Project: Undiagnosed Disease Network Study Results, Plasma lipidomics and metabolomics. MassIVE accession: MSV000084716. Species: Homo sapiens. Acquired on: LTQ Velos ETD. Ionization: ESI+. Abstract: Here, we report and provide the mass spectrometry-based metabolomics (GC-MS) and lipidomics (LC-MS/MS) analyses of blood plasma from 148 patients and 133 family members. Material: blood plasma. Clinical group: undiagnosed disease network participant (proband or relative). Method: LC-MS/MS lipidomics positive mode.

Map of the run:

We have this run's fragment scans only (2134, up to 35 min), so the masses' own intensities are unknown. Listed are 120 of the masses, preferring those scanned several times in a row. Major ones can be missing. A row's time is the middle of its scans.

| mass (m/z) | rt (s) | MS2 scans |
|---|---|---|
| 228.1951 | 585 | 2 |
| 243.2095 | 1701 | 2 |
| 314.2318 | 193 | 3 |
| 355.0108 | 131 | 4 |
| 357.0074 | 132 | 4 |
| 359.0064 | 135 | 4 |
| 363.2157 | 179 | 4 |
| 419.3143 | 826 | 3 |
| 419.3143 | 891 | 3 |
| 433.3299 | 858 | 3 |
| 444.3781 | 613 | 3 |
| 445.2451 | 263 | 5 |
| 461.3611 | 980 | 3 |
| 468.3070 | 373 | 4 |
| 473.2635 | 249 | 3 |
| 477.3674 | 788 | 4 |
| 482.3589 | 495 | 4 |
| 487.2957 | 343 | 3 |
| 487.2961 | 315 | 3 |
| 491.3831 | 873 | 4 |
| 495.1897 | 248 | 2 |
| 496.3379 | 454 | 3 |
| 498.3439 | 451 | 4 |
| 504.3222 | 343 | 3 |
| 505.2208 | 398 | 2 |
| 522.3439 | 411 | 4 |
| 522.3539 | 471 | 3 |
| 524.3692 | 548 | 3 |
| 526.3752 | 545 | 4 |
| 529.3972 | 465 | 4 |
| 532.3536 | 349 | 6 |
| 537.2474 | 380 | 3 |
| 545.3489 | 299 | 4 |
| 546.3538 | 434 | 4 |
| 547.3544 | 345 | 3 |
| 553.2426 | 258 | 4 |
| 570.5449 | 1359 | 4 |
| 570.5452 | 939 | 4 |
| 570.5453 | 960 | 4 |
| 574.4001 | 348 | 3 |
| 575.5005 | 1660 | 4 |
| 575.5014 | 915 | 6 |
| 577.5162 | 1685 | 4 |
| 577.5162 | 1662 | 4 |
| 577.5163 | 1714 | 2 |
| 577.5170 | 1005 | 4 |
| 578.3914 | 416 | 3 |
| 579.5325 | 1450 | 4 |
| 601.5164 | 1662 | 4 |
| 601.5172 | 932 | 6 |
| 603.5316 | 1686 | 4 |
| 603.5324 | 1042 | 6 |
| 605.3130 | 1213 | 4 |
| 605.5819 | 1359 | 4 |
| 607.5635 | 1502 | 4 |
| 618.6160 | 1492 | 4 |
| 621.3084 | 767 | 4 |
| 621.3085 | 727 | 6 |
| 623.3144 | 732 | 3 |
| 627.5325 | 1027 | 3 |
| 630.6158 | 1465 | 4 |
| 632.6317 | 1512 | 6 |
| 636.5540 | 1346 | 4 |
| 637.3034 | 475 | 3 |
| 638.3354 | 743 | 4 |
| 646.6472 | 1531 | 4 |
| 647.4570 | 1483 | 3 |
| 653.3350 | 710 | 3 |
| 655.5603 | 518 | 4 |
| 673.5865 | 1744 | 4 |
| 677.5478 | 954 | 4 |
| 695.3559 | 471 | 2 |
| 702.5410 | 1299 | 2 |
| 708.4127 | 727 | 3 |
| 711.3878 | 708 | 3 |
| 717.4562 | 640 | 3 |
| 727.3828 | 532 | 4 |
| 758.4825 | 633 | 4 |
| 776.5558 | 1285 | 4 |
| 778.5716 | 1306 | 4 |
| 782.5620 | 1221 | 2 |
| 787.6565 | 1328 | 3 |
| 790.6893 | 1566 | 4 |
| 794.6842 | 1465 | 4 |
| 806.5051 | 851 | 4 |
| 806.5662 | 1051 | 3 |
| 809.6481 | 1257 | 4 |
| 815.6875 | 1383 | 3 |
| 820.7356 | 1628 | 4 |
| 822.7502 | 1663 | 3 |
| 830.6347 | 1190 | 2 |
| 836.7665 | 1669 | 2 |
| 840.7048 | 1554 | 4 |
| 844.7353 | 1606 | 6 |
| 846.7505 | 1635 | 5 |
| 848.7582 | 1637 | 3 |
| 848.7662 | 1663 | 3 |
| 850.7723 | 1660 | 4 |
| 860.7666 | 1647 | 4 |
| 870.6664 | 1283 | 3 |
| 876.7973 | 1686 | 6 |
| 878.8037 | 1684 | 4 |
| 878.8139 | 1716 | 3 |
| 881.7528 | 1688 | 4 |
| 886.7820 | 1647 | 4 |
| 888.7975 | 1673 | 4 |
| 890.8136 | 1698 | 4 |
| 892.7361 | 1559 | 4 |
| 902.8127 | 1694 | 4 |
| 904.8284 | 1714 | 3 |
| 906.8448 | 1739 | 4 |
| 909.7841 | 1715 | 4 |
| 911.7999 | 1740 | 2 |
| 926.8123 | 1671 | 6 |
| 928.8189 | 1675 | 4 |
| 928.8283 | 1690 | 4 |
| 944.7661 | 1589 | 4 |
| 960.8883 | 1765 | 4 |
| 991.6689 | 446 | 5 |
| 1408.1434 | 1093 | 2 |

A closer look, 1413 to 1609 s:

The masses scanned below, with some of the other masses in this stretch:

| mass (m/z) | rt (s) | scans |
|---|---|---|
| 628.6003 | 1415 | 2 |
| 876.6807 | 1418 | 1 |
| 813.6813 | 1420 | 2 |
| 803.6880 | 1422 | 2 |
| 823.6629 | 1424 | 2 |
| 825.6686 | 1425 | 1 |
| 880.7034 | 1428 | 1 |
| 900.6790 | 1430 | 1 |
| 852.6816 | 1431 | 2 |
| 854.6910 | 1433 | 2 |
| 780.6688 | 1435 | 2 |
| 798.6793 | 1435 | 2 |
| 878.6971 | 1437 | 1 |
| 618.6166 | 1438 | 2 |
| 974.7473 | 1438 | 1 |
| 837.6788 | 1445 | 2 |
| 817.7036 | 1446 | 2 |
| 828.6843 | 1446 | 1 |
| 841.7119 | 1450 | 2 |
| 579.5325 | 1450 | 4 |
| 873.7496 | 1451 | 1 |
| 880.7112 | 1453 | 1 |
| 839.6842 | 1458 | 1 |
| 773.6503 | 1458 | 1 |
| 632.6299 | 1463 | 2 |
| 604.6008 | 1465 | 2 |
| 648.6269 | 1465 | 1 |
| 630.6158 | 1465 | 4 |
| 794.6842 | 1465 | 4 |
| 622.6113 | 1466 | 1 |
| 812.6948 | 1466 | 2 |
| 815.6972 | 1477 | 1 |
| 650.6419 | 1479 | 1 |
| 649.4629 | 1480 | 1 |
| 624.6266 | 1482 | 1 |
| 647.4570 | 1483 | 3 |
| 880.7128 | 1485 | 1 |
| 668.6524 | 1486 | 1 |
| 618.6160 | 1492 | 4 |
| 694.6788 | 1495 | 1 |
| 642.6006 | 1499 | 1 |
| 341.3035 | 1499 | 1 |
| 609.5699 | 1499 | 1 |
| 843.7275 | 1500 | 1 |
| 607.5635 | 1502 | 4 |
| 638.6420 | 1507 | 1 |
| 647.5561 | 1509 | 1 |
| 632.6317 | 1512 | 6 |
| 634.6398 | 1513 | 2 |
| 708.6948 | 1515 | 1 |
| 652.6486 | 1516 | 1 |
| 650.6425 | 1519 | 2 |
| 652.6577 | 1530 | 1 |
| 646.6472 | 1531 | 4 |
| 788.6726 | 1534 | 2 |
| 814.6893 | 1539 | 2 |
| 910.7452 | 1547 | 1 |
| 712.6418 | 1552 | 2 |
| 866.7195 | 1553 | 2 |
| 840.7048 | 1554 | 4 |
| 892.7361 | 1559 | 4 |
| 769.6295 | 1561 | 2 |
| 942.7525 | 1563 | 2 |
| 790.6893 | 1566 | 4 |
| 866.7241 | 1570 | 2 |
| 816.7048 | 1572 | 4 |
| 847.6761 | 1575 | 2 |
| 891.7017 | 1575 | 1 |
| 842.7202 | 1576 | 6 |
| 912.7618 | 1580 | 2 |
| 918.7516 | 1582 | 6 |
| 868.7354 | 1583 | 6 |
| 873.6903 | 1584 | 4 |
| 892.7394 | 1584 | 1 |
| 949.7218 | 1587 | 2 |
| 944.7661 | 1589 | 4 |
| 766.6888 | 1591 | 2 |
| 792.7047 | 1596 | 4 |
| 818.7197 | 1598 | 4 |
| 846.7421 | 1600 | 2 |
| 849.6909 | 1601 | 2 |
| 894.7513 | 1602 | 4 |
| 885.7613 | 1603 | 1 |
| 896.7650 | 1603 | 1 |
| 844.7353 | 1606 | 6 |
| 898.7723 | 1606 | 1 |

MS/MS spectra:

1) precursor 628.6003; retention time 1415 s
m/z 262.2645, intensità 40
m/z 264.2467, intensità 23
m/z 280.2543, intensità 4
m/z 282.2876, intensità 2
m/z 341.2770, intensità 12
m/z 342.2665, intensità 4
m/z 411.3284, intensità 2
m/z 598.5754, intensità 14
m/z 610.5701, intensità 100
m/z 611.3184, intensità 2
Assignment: Ion formula C42H78NO2+; adduct and structure open. A better scan would help confirm this.

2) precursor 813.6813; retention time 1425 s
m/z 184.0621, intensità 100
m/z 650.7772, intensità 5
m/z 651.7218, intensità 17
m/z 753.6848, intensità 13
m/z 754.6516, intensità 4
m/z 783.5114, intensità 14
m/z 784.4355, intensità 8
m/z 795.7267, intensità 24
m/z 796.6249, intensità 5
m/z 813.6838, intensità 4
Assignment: Lipid SM 42:2;O2 (C47H93N2O6P, [M+H]+); chains and positions are not fixed. A better scan would help confirm this.
Annotated peaks:
- m/z 184.0621 C11H8N2O+•
- m/z 813.6838 C47H94N2O6P+ (precursor)

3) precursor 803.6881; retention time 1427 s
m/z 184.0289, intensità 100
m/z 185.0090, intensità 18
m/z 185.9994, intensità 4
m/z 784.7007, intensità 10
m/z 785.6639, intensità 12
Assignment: Ion formula probably C46H94N2O6P+. What was isolated is the M+2 isotope of that ion.

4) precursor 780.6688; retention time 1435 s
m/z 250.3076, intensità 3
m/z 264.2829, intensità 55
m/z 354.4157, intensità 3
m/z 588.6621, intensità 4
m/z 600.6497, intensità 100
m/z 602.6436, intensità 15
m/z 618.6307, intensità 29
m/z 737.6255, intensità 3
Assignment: Ion formula probably C47H90NO7+.

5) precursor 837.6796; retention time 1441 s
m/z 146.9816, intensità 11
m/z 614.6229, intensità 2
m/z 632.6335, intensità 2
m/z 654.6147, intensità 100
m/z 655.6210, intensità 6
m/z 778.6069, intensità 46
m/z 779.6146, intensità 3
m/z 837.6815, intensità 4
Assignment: Probably SM 42:1;O2, C47H95N2O6P, as [M+Na]+.
Annotated peaks:
- m/z 146.9816 C2H5NaO4P+
- m/z 778.6069 C44H86NNaO6P+ (loss of C3H9N)
- m/z 837.6815 C47H95N2NaO6P+ (precursor)

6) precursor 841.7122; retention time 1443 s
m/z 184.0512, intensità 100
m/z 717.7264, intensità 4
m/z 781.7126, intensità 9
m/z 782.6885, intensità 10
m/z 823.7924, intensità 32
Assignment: Probably SM 44:2;O2, C49H97N2O6P, as [M+H]+. A better scan would help confirm this.

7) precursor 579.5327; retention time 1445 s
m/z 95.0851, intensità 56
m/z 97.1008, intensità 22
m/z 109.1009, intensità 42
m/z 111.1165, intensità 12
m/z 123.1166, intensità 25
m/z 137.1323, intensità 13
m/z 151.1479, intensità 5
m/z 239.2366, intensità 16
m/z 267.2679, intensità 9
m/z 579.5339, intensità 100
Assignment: Ion formula probably C37H71O4+.
Annotated peaks:
- m/z 95.0851 C7H11+
- m/z 97.1008 C7H13+
- m/z 109.1009 C8H13+
- m/z 111.1165 C8H15+
- m/z 123.1166 C9H15+
- m/z 137.1323 C10H17+
- m/z 151.1479 C11H19+
- m/z 239.2366 C16H31O+
- m/z 267.2679 C18H35O+
- m/z 579.5339 C37H71O4+ (precursor)

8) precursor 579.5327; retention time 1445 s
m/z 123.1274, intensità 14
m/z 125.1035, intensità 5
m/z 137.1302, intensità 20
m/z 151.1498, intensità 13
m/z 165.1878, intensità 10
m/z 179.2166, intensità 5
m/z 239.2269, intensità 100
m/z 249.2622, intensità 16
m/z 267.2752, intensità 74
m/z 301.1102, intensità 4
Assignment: Ion formula C37H71O4+; adduct and structure open. A better scan would help confirm this.

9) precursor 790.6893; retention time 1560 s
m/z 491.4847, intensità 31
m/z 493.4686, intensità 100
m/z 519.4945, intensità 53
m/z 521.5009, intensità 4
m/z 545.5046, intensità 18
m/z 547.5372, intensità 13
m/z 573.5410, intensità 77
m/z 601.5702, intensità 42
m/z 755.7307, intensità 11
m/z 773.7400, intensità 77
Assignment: Ion formula C49H92NO6+; adduct and structure open. A better scan would help confirm this.

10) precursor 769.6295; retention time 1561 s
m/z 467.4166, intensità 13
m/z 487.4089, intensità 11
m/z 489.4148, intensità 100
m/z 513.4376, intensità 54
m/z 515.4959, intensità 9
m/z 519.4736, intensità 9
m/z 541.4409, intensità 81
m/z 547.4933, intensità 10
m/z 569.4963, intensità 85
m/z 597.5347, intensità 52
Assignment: Ion formula C47H86NaO6+; adduct and structure open. A better scan would help confirm this.

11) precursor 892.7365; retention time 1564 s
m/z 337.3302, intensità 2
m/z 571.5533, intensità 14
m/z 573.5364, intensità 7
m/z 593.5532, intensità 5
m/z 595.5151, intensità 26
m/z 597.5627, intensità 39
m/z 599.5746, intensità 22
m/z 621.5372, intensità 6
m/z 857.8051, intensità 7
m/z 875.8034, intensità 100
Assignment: Ion formula probably C57H98NO6+.

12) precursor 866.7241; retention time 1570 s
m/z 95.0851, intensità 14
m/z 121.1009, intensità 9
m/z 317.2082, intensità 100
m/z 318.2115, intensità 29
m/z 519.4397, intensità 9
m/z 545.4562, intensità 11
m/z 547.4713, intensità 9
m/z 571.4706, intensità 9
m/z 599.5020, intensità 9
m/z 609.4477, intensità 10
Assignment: Ion formula C55H96NO6+; adduct and structure open.

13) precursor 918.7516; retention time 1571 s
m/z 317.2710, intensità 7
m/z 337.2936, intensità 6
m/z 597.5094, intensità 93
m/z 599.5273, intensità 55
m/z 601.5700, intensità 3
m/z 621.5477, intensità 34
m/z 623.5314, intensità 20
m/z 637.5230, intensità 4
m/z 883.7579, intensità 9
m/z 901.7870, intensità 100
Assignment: Ion formula probably C59H100NO6+.
Annotated peaks:
- m/z 599.5273 C39H69NO3+•
- m/z 621.5477 C42H71NO2+•

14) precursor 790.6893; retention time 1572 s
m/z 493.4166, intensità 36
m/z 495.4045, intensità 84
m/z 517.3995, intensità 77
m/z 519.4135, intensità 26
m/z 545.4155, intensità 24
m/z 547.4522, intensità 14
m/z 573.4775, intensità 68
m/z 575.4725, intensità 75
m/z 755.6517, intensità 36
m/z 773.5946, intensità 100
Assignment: Ion formula probably C49H92NO6+.

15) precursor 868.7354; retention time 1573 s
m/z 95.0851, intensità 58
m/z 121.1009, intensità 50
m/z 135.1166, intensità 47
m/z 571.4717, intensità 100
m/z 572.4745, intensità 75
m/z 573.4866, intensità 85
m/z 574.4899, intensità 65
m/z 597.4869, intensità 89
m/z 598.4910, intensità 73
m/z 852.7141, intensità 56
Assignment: Lipid: TG 52:6 (C55H94O6, [M+NH4]+). Only the total of carbons and double bonds is known.
Annotated peaks:
- m/z 95.0851 C7H11+
- m/z 121.1009 C9H13+
- m/z 135.1166 C10H15+
- m/z 571.4717 C37H63O4+
- m/z 573.4866 C37H65O4+
- m/z 597.4869 C39H65O4+

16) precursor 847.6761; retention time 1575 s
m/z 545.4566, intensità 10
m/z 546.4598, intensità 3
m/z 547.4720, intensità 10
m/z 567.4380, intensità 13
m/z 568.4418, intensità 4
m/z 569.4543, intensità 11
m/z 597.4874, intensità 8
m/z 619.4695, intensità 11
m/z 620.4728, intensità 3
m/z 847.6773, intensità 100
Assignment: Ion C53H92NaO6+, likely [M+Na]+ of C53H92O6; structure open.
Annotated peaks:
- m/z 545.4566 C35H61O4+
- m/z 547.4720 C35H63O4+
- m/z 597.4874 C39H65O4+
- m/z 619.4695 C39H64NaO4+
- m/z 847.6773 C53H92NaO6+ (precursor)

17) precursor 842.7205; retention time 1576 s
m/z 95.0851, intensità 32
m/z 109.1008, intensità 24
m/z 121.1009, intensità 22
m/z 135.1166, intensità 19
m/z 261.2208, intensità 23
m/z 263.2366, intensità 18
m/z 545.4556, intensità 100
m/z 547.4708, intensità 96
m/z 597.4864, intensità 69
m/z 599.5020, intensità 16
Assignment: Comes out with scan 16, and the two masses fit one molecule, C53H92O6, as [M+Na]+ there and [M+NH4]+ here. triacylglycerol; TG 50:5; C53H92O6; [M+NH4]+. Sum composition; the individual chains are not resolved.
Annotated peaks:
- m/z 95.0851 C7H11+
- m/z 109.1008 C8H13+
- m/z 121.1009 C9H13+
- m/z 135.1166 C10H15+
- m/z 261.2208 C18H29O+
- m/z 263.2366 C18H31O+
- m/z 545.4556 C35H61O4+
- m/z 547.4708 C35H63O4+
- m/z 597.4864 C39H65O4+
- m/z 599.5020 C39H67O4+

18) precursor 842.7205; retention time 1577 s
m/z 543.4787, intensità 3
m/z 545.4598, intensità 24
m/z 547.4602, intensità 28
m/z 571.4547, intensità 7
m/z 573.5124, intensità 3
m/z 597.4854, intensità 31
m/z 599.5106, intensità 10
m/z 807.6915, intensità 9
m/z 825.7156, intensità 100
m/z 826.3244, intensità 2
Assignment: Appears at about the same time as scan 16, and together they fit one molecule, C53H92O6, as [M+Na]+ there and [M+NH4]+ here. That would make the ion C53H96NO6+.
Annotated peaks:
- m/z 597.4854 C39H65O4+
- m/z 825.7156 C53H95NO5+•

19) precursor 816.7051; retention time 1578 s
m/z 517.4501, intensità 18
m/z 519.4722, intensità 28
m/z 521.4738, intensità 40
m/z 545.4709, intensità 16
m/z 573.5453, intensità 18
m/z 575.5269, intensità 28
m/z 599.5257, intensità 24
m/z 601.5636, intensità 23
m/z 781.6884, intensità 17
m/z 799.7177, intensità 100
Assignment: Ion formula probably C51H94NO6+.

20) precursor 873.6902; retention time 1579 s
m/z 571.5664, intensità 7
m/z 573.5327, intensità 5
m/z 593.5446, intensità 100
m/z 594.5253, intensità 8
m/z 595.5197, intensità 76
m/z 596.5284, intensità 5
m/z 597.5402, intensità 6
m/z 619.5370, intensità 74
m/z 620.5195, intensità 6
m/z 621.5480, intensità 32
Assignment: Elutes with scan 15, and together they fit one molecule, C55H94O6, as [M+NH4]+ there and [M+Na]+ here. That would make the ion C55H94NaO6+.
Annotated peaks:
- m/z 571.5664 C36H75O4+
- m/z 593.5446 C36H74NaO4+

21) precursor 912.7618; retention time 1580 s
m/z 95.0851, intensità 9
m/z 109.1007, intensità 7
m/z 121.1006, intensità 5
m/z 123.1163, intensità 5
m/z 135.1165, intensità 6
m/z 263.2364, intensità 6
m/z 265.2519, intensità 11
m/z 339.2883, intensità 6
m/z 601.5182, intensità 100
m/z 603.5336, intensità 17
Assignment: Ion formula probably C57H102NO7+.
Annotated peaks:
- m/z 95.0851 C7H11+
- m/z 109.1007 C8H13+
- m/z 121.1006 C9H13+
- m/z 123.1163 C9H15+
- m/z 135.1165 C10H15+
- m/z 263.2364 C18H31O+
- m/z 265.2519 C18H33O+
- m/z 339.2883 C21H39O3+
- m/z 601.5182 C39H69O4+
- m/z 603.5336 C39H71O4+

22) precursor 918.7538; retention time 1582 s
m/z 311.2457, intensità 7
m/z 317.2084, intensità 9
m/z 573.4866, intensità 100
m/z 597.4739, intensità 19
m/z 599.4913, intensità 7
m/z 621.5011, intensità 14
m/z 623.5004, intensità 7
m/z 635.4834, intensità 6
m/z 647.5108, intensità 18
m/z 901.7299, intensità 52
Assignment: Ion C59H100NO6+, likely [M+NH4]+ of C59H96O6; structure open.
Annotated peaks:
- m/z 573.4866 C37H65O4+
- m/z 597.4739 C38H63NO4+•
- m/z 623.5004 C41H67O4+
- m/z 647.5108 C39H69NO6+•

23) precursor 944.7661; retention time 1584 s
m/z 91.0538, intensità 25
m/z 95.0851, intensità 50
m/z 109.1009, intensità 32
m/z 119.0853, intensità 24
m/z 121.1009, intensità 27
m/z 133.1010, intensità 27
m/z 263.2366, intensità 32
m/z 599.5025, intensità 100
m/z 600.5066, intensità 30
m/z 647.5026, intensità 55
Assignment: Lipid: TG 58:10 (C61H98O6, [M+NH4]+). Sum composition; the individual chains are not resolved.
Annotated peaks:
- m/z 91.0538 C7H7+
- m/z 95.0851 C7H11+
- m/z 109.1009 C8H13+
- m/z 119.0853 C9H11+
- m/z 121.1009 C9H13+
- m/z 133.1010 C10H13+
- m/z 263.2366 C18H31O+
- m/z 599.5025 C39H67O4+
- m/z 647.5026 C43H67O4+

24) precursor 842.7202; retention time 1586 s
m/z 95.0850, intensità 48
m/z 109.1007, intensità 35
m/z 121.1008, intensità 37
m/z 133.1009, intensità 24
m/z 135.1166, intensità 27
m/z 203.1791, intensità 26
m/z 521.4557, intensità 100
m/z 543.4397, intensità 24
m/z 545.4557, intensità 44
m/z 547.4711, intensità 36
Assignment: Elutes with scan 16, and together they fit one molecule, C53H92O6, as [M+Na]+ there and [M+NH4]+ here. [M+NH4]+ of TG 50:5, C53H92O6 (rule-based lipid annotation).
Annotated peaks:
- m/z 95.0850 C7H11+
- m/z 109.1007 C8H13+
- m/z 121.1008 C9H13+
- m/z 133.1009 C10H13+
- m/z 135.1166 C10H15+
- m/z 203.1791 C15H23+
- m/z 521.4557 C33H61O4+
- m/z 543.4397 C35H59O4+
- m/z 545.4557 C35H61O4+
- m/z 547.4711 C35H63O4+

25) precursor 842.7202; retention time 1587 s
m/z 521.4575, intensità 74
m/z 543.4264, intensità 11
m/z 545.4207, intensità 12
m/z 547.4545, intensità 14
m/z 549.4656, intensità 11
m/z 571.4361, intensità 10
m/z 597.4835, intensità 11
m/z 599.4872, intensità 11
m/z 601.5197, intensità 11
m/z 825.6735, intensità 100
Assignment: This mass peaks at the same time as that of scan 16, and together they fit one molecule, C53H92O6, as [M+Na]+ there and [M+NH4]+ here. The ion is then C53H96NO6+.

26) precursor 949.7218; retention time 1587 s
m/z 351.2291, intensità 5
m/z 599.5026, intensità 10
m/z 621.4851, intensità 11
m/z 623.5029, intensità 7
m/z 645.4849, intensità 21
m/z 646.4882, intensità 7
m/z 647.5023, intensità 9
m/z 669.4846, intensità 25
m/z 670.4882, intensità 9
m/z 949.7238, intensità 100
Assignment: Appears at about the same time as scan 23, and the two masses fit one molecule, C61H98O6, as [M+NH4]+ there and [M+Na]+ here. So this ion is probably C61H98NaO6+.
Annotated peaks:
- m/z 351.2291 C22H32NaO2+
- m/z 599.5026 C39H67O4+
- m/z 623.5029 C41H67O4+
- m/z 647.5023 C43H67O4+
- m/z 949.7238 C61H98NaO6+ (precursor)

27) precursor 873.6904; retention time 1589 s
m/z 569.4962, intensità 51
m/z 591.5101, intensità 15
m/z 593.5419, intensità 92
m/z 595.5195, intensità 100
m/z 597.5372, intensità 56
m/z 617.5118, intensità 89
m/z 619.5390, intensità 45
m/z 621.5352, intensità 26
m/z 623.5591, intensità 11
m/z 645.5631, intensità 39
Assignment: This mass peaks at the same time as that of scan 15, and the two masses fit one molecule, C55H94O6, as [M+NH4]+ there and [M+Na]+ here. That would make the ion C55H94NaO6+.
Annotated peaks:
- m/z 619.5390 C41H72NaO2+

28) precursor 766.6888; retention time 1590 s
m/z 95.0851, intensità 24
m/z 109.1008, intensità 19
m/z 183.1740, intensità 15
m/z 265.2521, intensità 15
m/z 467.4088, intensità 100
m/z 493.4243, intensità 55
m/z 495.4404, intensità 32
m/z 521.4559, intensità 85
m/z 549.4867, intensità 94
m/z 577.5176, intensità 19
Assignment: [M+NH4]+ of TG 44:1, C47H88O6 (rule-based lipid annotation).
Annotated peaks:
- m/z 95.0851 C7H11+
- m/z 109.1008 C8H13+
- m/z 183.1740 C12H23O+
- m/z 265.2521 C18H33O+
- m/z 467.4088 C29H55O4+
- m/z 493.4243 C31H57O4+
- m/z 495.4404 C31H59O4+
- m/z 521.4559 C33H61O4+
- m/z 549.4867 C35H65O4+
- m/z 577.5176 C37H69O4+ (loss of C10H23NO2)

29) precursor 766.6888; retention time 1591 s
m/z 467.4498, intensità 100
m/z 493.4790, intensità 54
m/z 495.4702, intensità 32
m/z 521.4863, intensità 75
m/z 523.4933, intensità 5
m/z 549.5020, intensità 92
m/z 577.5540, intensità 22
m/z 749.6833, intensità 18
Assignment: Ion formula probably C47H92NO6+. Much of the strong signal is not assigned to this ion.

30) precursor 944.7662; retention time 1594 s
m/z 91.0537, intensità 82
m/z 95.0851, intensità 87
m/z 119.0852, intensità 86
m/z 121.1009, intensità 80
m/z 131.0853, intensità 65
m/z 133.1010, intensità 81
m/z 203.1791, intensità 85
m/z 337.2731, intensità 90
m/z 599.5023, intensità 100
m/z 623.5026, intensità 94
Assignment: triacylglycerol; TG 58:10; C61H98O6; [M+NH4]+. Sum composition; the individual chains are not resolved.
Annotated peaks:
- m/z 91.0537 C7H7+
- m/z 95.0851 C7H11+
- m/z 119.0852 C9H11+
- m/z 121.1009 C9H13+
- m/z 131.0853 C10H11+
- m/z 133.1010 C10H13+
- m/z 203.1791 C15H23+
- m/z 337.2731 C21H37O3+
- m/z 599.5023 C39H67O4+
- m/z 623.5026 C41H67O4+

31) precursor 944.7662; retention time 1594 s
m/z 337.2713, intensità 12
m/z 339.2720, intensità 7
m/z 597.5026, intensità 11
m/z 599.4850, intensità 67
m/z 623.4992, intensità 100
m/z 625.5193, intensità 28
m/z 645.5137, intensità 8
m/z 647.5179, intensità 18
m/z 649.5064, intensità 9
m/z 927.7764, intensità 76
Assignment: Ion formula C61H102NO6+; adduct and structure open.

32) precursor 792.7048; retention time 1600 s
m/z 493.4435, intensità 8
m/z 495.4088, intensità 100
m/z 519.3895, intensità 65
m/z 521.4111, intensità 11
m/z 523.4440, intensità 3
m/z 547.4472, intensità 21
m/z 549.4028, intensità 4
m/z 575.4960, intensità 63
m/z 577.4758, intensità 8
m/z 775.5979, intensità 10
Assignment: Ion formula probably C49H94NO6+.

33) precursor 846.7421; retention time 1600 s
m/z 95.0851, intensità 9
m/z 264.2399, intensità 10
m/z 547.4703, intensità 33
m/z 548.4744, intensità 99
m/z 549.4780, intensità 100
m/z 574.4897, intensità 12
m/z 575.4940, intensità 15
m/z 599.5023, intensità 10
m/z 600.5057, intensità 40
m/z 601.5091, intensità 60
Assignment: Ion formula C53H98NO6+; adduct and structure open. What was isolated is the M+2 isotope of that ion.

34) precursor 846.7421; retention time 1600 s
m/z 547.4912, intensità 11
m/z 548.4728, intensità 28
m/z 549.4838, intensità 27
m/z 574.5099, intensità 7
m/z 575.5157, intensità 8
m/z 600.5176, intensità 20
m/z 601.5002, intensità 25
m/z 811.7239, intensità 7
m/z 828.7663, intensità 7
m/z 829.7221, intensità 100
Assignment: Ion formula probably C53H98NO6+. What was isolated is the M+2 isotope of that ion.

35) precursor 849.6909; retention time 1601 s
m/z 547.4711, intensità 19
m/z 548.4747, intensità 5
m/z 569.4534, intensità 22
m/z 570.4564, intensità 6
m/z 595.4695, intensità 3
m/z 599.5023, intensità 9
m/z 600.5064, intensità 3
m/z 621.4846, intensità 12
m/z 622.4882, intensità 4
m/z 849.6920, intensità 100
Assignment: Ion formula probably C53H94NaO6+.
Annotated peaks:
- m/z 547.4711 C35H63O4+
- m/z 599.5023 C39H67O4+
- m/z 621.4846 C39H66NaO4+
- m/z 849.6920 C53H94NaO6+ (precursor)

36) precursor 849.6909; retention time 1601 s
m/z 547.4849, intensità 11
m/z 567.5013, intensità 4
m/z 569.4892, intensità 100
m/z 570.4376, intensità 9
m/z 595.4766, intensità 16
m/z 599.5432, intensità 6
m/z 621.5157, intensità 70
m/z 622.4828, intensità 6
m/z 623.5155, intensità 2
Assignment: Ion formula probably C53H94NaO6+.
Annotated peaks:
- m/z 569.4892 C36H66NaO3+

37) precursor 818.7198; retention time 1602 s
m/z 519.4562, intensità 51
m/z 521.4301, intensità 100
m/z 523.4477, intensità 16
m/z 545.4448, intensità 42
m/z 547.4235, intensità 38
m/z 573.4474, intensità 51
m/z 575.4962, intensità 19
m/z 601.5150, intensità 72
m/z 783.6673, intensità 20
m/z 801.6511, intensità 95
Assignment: Ion formula C51H96NO6+; adduct and structure open. Much of the strong signal is not assigned to this ion.

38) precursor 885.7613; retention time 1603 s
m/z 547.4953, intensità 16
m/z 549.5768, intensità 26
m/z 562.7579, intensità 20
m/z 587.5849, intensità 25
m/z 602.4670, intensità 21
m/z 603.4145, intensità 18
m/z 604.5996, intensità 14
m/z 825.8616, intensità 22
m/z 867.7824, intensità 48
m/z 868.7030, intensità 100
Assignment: Ion formula probably C55H101N2O6+. Another ion of the same compound would help confirm this.

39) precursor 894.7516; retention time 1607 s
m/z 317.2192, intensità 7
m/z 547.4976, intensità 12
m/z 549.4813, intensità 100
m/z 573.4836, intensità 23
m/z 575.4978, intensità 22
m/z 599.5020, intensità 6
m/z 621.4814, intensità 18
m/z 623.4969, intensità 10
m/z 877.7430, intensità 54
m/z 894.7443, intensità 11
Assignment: Ion formula C57H100NO6+; adduct and structure open.

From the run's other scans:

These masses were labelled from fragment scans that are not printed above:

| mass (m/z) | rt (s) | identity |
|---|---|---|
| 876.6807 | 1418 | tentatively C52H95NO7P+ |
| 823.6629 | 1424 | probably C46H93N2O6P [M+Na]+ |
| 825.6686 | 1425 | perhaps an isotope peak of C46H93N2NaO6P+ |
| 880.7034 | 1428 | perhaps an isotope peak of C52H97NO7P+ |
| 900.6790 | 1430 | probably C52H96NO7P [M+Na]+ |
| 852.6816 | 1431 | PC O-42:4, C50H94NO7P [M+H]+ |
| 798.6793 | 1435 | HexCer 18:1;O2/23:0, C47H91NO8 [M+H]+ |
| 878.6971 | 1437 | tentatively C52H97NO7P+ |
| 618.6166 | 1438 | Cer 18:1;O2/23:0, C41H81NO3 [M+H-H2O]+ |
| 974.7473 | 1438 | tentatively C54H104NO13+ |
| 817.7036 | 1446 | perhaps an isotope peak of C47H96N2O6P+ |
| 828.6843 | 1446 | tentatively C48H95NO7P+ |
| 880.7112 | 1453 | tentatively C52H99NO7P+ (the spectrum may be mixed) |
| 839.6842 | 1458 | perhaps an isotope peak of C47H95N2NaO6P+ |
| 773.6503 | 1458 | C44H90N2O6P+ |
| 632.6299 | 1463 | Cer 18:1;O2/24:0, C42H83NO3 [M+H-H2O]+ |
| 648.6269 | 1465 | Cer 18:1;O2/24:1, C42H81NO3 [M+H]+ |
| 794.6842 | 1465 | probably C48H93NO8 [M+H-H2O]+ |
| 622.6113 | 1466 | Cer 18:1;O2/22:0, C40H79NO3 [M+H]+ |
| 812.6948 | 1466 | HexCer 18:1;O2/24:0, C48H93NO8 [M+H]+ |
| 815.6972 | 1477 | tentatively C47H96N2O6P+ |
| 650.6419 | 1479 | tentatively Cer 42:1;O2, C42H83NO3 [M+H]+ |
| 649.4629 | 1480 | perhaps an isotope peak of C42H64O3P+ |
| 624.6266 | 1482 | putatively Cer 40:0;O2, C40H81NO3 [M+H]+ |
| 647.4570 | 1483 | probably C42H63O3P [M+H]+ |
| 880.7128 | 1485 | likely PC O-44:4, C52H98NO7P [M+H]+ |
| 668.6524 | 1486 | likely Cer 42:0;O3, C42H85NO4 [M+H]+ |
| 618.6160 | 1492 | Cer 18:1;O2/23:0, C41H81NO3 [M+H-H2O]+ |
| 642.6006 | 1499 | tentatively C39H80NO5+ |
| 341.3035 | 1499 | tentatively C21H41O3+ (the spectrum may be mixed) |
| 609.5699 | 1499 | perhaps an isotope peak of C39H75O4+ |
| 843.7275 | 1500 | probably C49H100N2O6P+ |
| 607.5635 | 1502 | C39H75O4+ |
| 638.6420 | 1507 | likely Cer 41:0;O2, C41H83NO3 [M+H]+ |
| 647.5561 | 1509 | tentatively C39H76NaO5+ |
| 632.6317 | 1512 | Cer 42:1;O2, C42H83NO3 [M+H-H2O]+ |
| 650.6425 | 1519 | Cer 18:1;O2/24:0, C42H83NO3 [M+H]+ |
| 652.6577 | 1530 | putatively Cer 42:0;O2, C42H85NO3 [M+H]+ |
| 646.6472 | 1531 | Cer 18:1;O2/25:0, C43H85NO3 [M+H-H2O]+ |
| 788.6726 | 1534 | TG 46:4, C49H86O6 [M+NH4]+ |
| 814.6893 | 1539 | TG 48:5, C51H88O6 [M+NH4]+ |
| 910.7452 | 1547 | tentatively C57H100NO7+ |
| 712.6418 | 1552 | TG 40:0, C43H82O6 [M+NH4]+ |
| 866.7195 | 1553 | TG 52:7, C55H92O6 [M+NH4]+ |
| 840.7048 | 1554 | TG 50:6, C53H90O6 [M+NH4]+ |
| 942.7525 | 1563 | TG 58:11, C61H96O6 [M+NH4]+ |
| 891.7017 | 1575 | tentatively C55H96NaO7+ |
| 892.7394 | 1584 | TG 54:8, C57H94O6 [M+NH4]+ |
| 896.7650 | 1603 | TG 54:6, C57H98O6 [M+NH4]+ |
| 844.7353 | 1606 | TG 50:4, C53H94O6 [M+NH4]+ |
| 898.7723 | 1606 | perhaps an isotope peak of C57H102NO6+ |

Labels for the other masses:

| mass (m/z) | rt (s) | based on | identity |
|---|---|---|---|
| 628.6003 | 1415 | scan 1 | probably C42H78NO2+ |
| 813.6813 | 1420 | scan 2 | likely SM 42:2;O2, C47H93N2O6P [M+H]+ |
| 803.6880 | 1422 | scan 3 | perhaps an isotope peak of C46H94N2O6P+ |
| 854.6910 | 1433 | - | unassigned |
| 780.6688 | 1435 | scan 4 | tentatively C47H90NO7+ |
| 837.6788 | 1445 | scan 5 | likely SM 42:1;O2, C47H95N2O6P [M+Na]+ |
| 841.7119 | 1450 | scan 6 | likely SM 44:2;O2, C49H97N2O6P [M+H]+ |
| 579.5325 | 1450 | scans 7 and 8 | tentatively C37H71O4+ |
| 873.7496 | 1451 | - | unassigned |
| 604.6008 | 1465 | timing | probably [M+H-H2O]+ of the molecule that gives 622.6113 (Cer 18:1;O2/22:0) |
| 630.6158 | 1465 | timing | probably [M+H-H2O]+ of the molecule that gives 648.6269 (Cer 18:1;O2/24:1) |
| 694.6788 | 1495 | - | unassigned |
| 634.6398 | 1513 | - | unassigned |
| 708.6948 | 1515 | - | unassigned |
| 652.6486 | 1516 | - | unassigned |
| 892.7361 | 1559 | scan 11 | tentatively C57H98NO6+ |
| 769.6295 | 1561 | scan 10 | probably C47H86NaO6+ |
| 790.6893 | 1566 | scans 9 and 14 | probably C49H92NO6+ |
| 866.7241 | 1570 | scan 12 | probably C55H96NO6+ |
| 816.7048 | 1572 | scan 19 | tentatively C51H94NO6+ |
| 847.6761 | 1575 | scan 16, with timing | probably [M+Na]+ of the molecule that gives 842.7202 (TG 50:5) |
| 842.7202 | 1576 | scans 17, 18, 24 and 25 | TG 50:5, C53H92O6 [M+NH4]+ |
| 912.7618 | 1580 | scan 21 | tentatively C57H102NO7+ |
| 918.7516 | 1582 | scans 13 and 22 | probably C59H96O6 [M+NH4]+ |
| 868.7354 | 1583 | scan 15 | TG 52:6, C55H94O6 [M+NH4]+ |
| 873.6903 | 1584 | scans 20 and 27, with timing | probably [M+Na]+ of the molecule that gives 868.7354 (TG 52:6) |
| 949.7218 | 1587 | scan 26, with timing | probably [M+Na]+ of the molecule that gives 944.7661 (TG 58:10) |
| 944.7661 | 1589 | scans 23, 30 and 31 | TG 58:10, C61H98O6 [M+NH4]+ |
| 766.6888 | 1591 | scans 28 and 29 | TG 44:1, C47H88O6 [M+NH4]+ |
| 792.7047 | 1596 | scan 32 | tentatively C49H94NO6+ |
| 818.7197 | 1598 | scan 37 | probably C51H96NO6+ (the spectrum may be mixed) |
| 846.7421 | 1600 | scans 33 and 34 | perhaps an isotope peak of C53H98NO6+ |
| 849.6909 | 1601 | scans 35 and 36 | tentatively C53H94NaO6+ |
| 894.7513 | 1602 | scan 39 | probably C57H100NO6+ |
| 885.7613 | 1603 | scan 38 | tentatively C55H101N2O6+ |

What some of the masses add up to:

- At 1465 s, 2 masses probably come from one molecule, Cer 18:1;O2/24:1 (C42H81NO3): 648.6269 [M+H]+ and 630.6158 [M+H-H2O]+.
- At 1466 s, 2 masses probably come from one molecule, Cer 18:1;O2/22:0 (C40H79NO3): 622.6113 [M+H]+ and 604.6008 [M+H-H2O]+.
- At 1576 s, 2 masses probably come from one molecule, TG 50:5 (C53H92O6): 842.7202 [M+NH4]+ and 847.6761 [M+Na]+.
- At 1583 s, 2 masses probably come from one molecule, TG 52:6 (C55H94O6): 868.7354 [M+NH4]+ and 873.6903 [M+Na]+.
- At 1589 s, 2 masses probably come from one molecule, TG 58:10 (C61H98O6): 944.7661 [M+NH4]+ and 949.7218 [M+Na]+.